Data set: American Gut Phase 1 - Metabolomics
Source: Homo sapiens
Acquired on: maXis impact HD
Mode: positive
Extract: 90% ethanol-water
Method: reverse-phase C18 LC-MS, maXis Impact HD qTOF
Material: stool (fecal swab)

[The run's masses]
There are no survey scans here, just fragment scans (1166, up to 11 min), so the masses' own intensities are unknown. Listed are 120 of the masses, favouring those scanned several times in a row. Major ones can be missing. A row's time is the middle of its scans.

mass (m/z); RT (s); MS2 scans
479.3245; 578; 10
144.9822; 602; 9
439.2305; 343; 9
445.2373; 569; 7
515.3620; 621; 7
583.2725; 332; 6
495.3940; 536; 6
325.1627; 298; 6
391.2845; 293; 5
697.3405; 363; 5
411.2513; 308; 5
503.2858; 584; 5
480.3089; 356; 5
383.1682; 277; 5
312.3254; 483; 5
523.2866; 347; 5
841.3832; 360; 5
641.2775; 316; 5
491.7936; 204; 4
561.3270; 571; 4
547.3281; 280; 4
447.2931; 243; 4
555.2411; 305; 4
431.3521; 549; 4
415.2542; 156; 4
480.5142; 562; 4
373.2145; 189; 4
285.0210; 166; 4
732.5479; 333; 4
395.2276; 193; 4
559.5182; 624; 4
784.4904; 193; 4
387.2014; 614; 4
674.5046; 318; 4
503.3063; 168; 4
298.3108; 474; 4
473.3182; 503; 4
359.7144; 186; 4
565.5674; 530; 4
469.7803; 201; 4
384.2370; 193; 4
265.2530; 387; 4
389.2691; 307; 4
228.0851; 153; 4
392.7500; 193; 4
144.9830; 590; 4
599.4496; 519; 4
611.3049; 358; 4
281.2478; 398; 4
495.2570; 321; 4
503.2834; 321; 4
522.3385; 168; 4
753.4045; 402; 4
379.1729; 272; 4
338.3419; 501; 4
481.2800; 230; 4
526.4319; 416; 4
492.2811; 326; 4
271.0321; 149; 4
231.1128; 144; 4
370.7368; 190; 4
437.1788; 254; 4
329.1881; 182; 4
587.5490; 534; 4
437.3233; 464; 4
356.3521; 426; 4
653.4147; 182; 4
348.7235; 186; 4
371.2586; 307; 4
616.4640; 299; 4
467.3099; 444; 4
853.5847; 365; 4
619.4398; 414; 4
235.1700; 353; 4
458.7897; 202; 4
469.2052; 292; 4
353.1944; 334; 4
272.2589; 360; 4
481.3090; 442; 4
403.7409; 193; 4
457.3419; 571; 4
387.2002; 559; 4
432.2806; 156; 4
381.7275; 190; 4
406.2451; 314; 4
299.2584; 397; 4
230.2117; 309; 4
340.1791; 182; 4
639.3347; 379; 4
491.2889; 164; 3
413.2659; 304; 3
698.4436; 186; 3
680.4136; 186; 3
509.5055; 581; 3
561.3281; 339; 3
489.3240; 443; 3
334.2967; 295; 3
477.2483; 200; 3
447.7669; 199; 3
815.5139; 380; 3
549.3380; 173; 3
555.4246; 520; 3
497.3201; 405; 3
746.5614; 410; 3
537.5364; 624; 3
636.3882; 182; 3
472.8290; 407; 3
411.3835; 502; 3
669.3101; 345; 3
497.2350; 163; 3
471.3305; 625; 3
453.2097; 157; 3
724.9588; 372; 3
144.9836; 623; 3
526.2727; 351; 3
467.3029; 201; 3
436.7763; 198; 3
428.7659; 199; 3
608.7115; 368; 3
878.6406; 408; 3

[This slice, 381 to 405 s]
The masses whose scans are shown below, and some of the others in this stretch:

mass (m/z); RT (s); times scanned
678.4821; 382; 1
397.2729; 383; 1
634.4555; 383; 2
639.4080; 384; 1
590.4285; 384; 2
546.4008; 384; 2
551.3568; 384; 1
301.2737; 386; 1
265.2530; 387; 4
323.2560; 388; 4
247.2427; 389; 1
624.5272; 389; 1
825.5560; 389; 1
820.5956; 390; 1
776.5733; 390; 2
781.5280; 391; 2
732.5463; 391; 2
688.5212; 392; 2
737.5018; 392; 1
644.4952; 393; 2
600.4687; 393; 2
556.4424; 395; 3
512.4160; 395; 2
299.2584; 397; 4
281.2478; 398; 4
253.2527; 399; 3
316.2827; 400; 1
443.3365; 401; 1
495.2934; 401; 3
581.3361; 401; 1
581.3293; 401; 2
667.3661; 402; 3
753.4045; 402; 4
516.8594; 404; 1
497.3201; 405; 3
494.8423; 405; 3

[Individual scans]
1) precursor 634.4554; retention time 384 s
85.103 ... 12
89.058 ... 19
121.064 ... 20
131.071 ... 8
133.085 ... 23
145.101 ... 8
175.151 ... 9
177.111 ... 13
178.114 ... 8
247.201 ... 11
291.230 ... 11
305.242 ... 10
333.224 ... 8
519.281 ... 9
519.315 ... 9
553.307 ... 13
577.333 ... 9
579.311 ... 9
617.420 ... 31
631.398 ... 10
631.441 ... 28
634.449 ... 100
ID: Ion formula C33H64NO10+; adduct and structure open. A better scan would help confirm this.

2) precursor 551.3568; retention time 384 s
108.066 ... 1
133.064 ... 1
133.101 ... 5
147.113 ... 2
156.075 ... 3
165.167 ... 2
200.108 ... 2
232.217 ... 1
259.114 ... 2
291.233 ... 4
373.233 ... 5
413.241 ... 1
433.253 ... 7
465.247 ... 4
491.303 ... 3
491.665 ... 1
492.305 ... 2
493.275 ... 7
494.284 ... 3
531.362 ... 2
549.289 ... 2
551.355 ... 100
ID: Best ion formula, uncertain: C31H51O8+. A better scan would help confirm this.

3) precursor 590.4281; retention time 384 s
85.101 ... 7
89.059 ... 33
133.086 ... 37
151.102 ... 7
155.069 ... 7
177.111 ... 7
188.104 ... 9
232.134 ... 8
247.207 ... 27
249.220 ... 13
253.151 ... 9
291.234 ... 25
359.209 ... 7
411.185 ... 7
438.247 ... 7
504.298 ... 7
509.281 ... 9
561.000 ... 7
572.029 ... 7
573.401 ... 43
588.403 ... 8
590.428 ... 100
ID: Best ion formula, uncertain: C31H60NO9+.

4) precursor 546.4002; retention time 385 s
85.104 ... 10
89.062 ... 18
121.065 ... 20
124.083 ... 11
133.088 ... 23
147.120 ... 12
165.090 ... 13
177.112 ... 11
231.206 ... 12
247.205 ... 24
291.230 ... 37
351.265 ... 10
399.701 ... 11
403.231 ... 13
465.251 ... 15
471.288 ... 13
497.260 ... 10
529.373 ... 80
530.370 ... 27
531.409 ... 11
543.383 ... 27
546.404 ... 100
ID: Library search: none. Tentative formulas, best first: C29H56NO8+, score 0.73. Top candidate: [M+NH4]+ of C29H52O8. Assuming C29H56NO8+: peaks explained: 530.370 C28H52NO8+, 529.373 C29H53O8+, 403.231 C20H35O8+, 291.230 C19H31O2+, 247.205 C17H27O+, 165.090 C10H13O2+, 121.065 C8H9O+. Neutral losses: NH3 to 529.373.

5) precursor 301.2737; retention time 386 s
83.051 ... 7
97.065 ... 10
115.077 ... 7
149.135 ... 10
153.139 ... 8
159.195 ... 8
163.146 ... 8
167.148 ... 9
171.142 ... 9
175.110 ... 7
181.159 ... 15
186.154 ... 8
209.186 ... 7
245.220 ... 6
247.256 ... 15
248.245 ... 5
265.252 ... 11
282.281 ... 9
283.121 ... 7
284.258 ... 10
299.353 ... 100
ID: Ion C18H37O3+, likely [M+H]+ of C18H36O3; structure open. Some main peaks are unassigned, so the spectrum may be mixed.

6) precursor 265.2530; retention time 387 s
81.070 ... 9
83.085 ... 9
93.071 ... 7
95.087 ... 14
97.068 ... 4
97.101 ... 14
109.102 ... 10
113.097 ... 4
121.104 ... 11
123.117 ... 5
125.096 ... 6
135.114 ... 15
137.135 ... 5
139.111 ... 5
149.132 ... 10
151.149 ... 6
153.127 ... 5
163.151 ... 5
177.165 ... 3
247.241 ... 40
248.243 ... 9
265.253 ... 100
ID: Ion formula C18H33O+; adduct and structure open. Class: Fatty Acyls.
Peak assignments: 81.070 = C6H9+; 83.085 = C6H11+; 93.071 = C7H9+; 97.101 = C7H13+; 109.102 = C8H13+; 113.097 = C7H13O+; 123.117 = C9H15+; 125.096 = C8H13O+; 139.111 = C9H15O+; 149.132 = C11H17+; 151.149 = C11H19+; 153.127 = C10H17O+; 177.165 = C13H21+ loss of C5H12O; 247.241 = C18H31+ loss of H2O; 265.253 = C18H33O+ (precursor)

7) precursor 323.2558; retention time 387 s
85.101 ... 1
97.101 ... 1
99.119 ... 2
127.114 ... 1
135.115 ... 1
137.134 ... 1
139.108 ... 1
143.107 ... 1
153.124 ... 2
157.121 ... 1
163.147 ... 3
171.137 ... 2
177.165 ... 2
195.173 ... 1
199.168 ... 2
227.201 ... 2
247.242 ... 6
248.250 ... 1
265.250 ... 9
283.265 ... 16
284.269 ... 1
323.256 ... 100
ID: Appears at about the same time as scan 5, and together they fit one molecule, C18H36O3, as [M+H]+ there and [M+Na]+ here. That would make the ion C18H36NaO3+.

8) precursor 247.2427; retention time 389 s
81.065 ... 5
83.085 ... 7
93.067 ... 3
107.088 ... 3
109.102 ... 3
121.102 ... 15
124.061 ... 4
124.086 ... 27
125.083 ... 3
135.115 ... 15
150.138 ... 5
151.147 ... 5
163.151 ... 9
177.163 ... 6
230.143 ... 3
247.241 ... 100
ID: Ion formula C18H31+; adduct and structure open. A better scan would help confirm this.

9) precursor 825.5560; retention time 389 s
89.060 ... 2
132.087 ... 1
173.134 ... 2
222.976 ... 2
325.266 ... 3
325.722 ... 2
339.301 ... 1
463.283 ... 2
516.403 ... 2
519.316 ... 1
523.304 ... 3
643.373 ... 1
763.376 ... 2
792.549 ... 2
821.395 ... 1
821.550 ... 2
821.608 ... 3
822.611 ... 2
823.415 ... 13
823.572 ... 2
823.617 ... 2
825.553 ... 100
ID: Best ion formula, uncertain: C40H82NaO15+. Another ion of the same compound would help confirm this.

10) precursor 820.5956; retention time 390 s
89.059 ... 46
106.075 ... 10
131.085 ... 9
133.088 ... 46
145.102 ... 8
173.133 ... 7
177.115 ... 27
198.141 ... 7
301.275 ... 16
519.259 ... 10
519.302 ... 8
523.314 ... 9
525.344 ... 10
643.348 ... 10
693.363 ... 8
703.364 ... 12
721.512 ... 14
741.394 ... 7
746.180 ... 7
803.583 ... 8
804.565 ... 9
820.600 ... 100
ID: Best ion formula, uncertain: C40H86NO15+. A better scan would help confirm this.
Peak assignments: 89.059 = C4H9O2+; 131.085 = C10H11+; 145.102 = C11H13+; 177.115 = C11H15NO+•; 198.141 = C15H18+•; 301.275 = C18H37O3+; 519.302 = C22H47O13+; 721.512 = C38H73O12+; 804.565 = C39H82NO15+ loss of CH4; 820.600 = C40H86NO15+ (precursor)

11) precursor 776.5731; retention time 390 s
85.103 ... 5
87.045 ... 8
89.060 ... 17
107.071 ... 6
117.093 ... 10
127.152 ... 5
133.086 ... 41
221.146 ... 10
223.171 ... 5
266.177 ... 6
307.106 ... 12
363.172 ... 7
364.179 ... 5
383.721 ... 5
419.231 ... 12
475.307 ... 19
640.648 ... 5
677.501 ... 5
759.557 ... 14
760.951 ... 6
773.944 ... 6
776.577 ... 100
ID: Best ion formula, uncertain: C38H82NO14+. A better scan would help confirm this.

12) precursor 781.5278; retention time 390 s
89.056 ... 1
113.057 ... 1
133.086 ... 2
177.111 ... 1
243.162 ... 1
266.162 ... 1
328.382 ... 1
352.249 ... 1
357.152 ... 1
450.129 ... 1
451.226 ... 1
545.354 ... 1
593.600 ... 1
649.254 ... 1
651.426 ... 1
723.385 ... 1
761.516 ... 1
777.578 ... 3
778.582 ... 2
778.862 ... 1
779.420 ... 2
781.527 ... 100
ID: Best ion formula, uncertain: C38H78NaO14+. Another ion of the same compound would help confirm this.

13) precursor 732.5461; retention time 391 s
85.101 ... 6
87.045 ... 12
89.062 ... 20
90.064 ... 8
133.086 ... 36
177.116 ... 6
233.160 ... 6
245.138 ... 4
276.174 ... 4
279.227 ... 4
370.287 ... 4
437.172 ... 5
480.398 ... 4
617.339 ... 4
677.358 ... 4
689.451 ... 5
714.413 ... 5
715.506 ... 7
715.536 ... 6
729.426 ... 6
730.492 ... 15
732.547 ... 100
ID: Ion C36H78NO13+, likely [M+NH4]+ of C36H74O13; structure open.

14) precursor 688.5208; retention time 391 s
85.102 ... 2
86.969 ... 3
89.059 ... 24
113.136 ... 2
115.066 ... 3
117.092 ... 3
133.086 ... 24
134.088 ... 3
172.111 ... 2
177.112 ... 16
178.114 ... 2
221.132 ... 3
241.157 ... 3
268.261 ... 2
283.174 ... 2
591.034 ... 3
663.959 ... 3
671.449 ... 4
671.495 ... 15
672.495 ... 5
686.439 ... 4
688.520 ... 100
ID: Ion C34H74NO12+, likely [M+NH4]+ of C34H70O12; structure open. Class: Organooxygen compounds.
Ranked candidates for C34H70O12 [M+NH4]+: CCCCCCCCCCCCOCCOCCOCCOCCOCCOCCOCCOCCOCCOCCOCCO: 48%; something else: 52%
Peak assignments: 85.102 = C6H13+; 89.059 = C4H9O2+; 117.092 = C6H13O2+; 133.086 = C6H13O3+; 172.111 = C12H14N+; 177.112 = C8H17O4+; 221.132 = C17H17+; 241.157 = C17H21O+; 283.174 = C12H27O7+; 671.495 = C34H71O12+ loss of NH3; 688.520 = C34H74NO12+ (precursor)

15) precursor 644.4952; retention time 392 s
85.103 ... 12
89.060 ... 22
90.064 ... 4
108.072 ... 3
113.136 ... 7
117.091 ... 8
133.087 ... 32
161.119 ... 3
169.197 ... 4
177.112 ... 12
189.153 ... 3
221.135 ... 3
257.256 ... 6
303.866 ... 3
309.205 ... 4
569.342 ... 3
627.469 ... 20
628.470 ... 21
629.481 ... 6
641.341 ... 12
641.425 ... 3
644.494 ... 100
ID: Ion formula C32H70NO11+; adduct and structure open. A better scan would help confirm this.

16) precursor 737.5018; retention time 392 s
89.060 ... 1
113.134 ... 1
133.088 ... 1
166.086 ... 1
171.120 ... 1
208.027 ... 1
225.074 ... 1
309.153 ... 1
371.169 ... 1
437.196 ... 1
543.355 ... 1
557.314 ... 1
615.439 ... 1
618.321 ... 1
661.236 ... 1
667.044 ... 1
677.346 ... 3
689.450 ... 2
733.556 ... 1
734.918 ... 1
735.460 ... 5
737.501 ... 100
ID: Comes out with scan 13, and together they fit one molecule, C36H74O13, as [M+NH4]+ there and [M+Na]+ here. The ion is then C36H74NaO13+.

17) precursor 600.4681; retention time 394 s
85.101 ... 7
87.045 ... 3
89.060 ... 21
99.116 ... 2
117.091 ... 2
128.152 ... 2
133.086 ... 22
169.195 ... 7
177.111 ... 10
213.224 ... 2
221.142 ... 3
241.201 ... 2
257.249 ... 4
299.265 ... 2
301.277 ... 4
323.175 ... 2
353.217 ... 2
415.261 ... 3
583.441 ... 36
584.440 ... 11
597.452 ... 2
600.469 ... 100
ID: Likely Polidocanol, CCCCCCCCCCCCOCCOCCOCCOCCOCCOCCOCCOCCOCCO or a close isomer (C30H62O10, [M+NH4]+). Class: Organooxygen compounds.
Peak assignments: 85.101 = C6H13+; 89.060 = C4H9O2+; 99.116 = C7H15+; 117.091 = C6H13O2+; 133.086 = C6H13O3+; 169.195 = C12H25+; 301.277 = C21H35N+•; 583.441 = C30H63O10+ loss of NH3; 600.469 = C30H66NO10+ (precursor)

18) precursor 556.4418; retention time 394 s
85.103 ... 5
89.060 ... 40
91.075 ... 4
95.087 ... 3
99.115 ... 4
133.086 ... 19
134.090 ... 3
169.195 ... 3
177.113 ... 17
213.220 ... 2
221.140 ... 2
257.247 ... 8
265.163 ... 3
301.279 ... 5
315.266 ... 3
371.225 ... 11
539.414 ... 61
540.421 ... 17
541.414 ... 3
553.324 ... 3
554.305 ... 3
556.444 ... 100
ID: [M+NH4]+ of C28H58O9; a weak lead is Octaethylene glycol monododecyl ether, CCCCCCCCCCCCOCCOCCOCCOCCOCCOCCOCCOCCO or something close to it.
Peak assignments: 89.060 = C4H9O2+; 91.075 = C4H11O2+; 133.086 = C6H13O3+; 169.195 = C12H25+; 257.247 = C16H33O2+; 265.163 = C12H25O6+; 371.225 = C16H35O9+; 539.414 = C28H59O9+ loss of NH3; 556.444 = C28H62NO9+ (precursor)

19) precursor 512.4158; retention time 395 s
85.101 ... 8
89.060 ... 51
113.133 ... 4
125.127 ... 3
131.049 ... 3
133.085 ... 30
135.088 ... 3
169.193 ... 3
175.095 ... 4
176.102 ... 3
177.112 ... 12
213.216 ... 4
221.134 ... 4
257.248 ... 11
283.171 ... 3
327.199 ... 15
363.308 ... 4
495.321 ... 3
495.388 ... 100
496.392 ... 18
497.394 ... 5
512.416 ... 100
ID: [M+NH4]+ of C26H54O8; a weak lead is Dodecylheptaglycol, CCCCCCCCCCCCOCCOCCOCCOCCOCCOCCOCCO or something close to it. Class: Organooxygen compounds.
Peak assignments: 85.101 = C6H13+; 89.060 = C4H9O2+; 133.085 = C6H13O3+; 177.112 = C8H17O4+; 257.248 = C16H33O2+; 327.199 = C14H31O8+; 495.388 = C26H55O8+ loss of NH3; 512.416 = C26H58NO8+ (precursor)

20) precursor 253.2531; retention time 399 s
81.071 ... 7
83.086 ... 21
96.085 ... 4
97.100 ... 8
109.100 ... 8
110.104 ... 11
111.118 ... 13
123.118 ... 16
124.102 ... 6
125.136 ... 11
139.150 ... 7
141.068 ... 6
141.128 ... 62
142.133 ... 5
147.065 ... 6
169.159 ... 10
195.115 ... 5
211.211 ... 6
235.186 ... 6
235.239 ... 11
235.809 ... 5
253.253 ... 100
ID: Best ion formula, uncertain: C17H33O+. A better scan would help confirm this.

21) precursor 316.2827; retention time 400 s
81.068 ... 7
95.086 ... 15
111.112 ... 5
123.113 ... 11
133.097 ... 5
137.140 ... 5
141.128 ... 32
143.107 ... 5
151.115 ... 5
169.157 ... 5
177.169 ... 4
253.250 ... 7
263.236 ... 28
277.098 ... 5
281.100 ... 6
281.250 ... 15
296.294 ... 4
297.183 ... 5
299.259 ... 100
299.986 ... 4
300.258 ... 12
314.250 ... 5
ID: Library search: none. Tentative formulas, best first: C18H38NO3+, score 0.63. Assuming C18H38NO3+: assigned product ions: 299.259 C18H35O3+, 263.236 C18H31O+, 143.107 C8H15O2+, 141.128 C9H17O+, 95.086 C7H11+.

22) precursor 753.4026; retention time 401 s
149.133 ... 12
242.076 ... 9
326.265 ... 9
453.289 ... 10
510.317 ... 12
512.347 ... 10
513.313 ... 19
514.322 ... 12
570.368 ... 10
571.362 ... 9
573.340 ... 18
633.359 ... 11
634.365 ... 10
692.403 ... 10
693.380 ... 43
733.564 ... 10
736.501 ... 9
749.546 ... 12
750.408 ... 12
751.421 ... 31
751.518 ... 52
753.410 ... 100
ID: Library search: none. Formula: undetermined. Neutral losses: C2H4O2 to 693.380, C6H12O6 to 573.340. By mass alone: 149.133 C11H17+.

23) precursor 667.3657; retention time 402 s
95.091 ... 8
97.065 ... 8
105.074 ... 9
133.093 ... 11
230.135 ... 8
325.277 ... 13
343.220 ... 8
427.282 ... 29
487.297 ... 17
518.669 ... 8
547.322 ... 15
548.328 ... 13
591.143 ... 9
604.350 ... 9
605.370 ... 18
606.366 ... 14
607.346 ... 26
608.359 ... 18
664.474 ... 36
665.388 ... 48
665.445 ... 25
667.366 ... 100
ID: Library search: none. Formula: undetermined. Neutral losses: C2H4O2 to 607.346.

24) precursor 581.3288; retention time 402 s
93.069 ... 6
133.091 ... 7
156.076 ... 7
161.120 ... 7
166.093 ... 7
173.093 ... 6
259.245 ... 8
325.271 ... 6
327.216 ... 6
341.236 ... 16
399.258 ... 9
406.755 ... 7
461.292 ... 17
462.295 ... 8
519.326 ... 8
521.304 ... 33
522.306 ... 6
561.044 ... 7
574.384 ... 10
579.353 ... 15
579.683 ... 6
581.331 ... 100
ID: Best ion formula, uncertain: C31H49O10+. A better scan would help confirm this.

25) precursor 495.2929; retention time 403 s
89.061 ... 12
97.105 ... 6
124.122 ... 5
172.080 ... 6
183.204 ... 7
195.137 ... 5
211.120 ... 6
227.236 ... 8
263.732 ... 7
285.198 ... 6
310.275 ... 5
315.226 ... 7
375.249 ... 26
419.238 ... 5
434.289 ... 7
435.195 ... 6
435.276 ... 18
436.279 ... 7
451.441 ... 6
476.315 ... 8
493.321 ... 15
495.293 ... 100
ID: Best ion formula, uncertain: C25H44NaO8+.

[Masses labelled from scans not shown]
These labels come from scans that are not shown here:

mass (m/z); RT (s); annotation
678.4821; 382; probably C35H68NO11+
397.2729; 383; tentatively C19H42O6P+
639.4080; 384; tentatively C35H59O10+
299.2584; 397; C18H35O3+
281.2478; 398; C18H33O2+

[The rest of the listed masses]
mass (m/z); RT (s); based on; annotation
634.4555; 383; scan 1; probably C33H64NO10+
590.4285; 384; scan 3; tentatively C31H60NO9+
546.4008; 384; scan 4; unknown
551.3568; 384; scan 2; tentatively C31H51O8+
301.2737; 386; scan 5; probably C18H36O3 [M+H]+ (the spectrum may be mixed)
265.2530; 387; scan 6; C18H33O+
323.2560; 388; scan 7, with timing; probably [M+Na]+ of the molecule that gives 301.2737 (C18H36O3)
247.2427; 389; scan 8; probably C18H31+
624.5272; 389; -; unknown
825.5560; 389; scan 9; tentatively C40H82NaO15+
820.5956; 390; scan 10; tentatively C40H86NO15+, in a PEG-type series, so probably a contaminant
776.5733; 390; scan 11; tentatively C38H82NO14+, in a PEG-type series, so probably a contaminant
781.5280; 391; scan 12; tentatively C38H78NaO14+
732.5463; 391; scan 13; probably C36H74O13 [M+NH4]+, in a PEG-type series, so probably a contaminant
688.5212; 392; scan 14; probably C34H70O12 [M+NH4]+, in a PEG-type series, so probably a contaminant
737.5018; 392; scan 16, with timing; probably [M+Na]+ of the molecule that gives 732.5463 (C36H74O13), in a PEG-type series, so probably a contaminant
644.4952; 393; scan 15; probably C32H70NO11+, in a PEG-type series, so probably a contaminant
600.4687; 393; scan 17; likely Polidocanol or an isomer, C30H62O10 [M+NH4]+, usually a lab contaminant
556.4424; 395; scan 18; tentatively Octaethylene glycol monododecyl ether or an isomer, C28H58O9 [M+NH4]+, usually a lab contaminant
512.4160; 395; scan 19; tentatively Dodecylheptaglycol or an isomer, C26H54O8 [M+NH4]+, usually a lab contaminant
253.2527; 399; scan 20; tentatively C17H33O+
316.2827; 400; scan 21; unknown
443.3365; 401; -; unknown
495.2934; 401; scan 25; tentatively C25H44NaO8+
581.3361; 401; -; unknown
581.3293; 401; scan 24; tentatively C31H49O10+
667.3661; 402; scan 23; unknown
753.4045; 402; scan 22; unknown
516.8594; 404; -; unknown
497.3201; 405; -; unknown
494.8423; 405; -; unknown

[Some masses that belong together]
- At 386 s, 2 masses probably come from one molecule, C18H36O3: 301.2737 [M+H]+ and 323.2560 [M+Na]+.
- At 391 s, 2 masses probably come from one molecule, C36H74O13, in a PEG-type series, so probably a contaminant: 732.5463 [M+NH4]+ and 737.5018 [M+Na]+.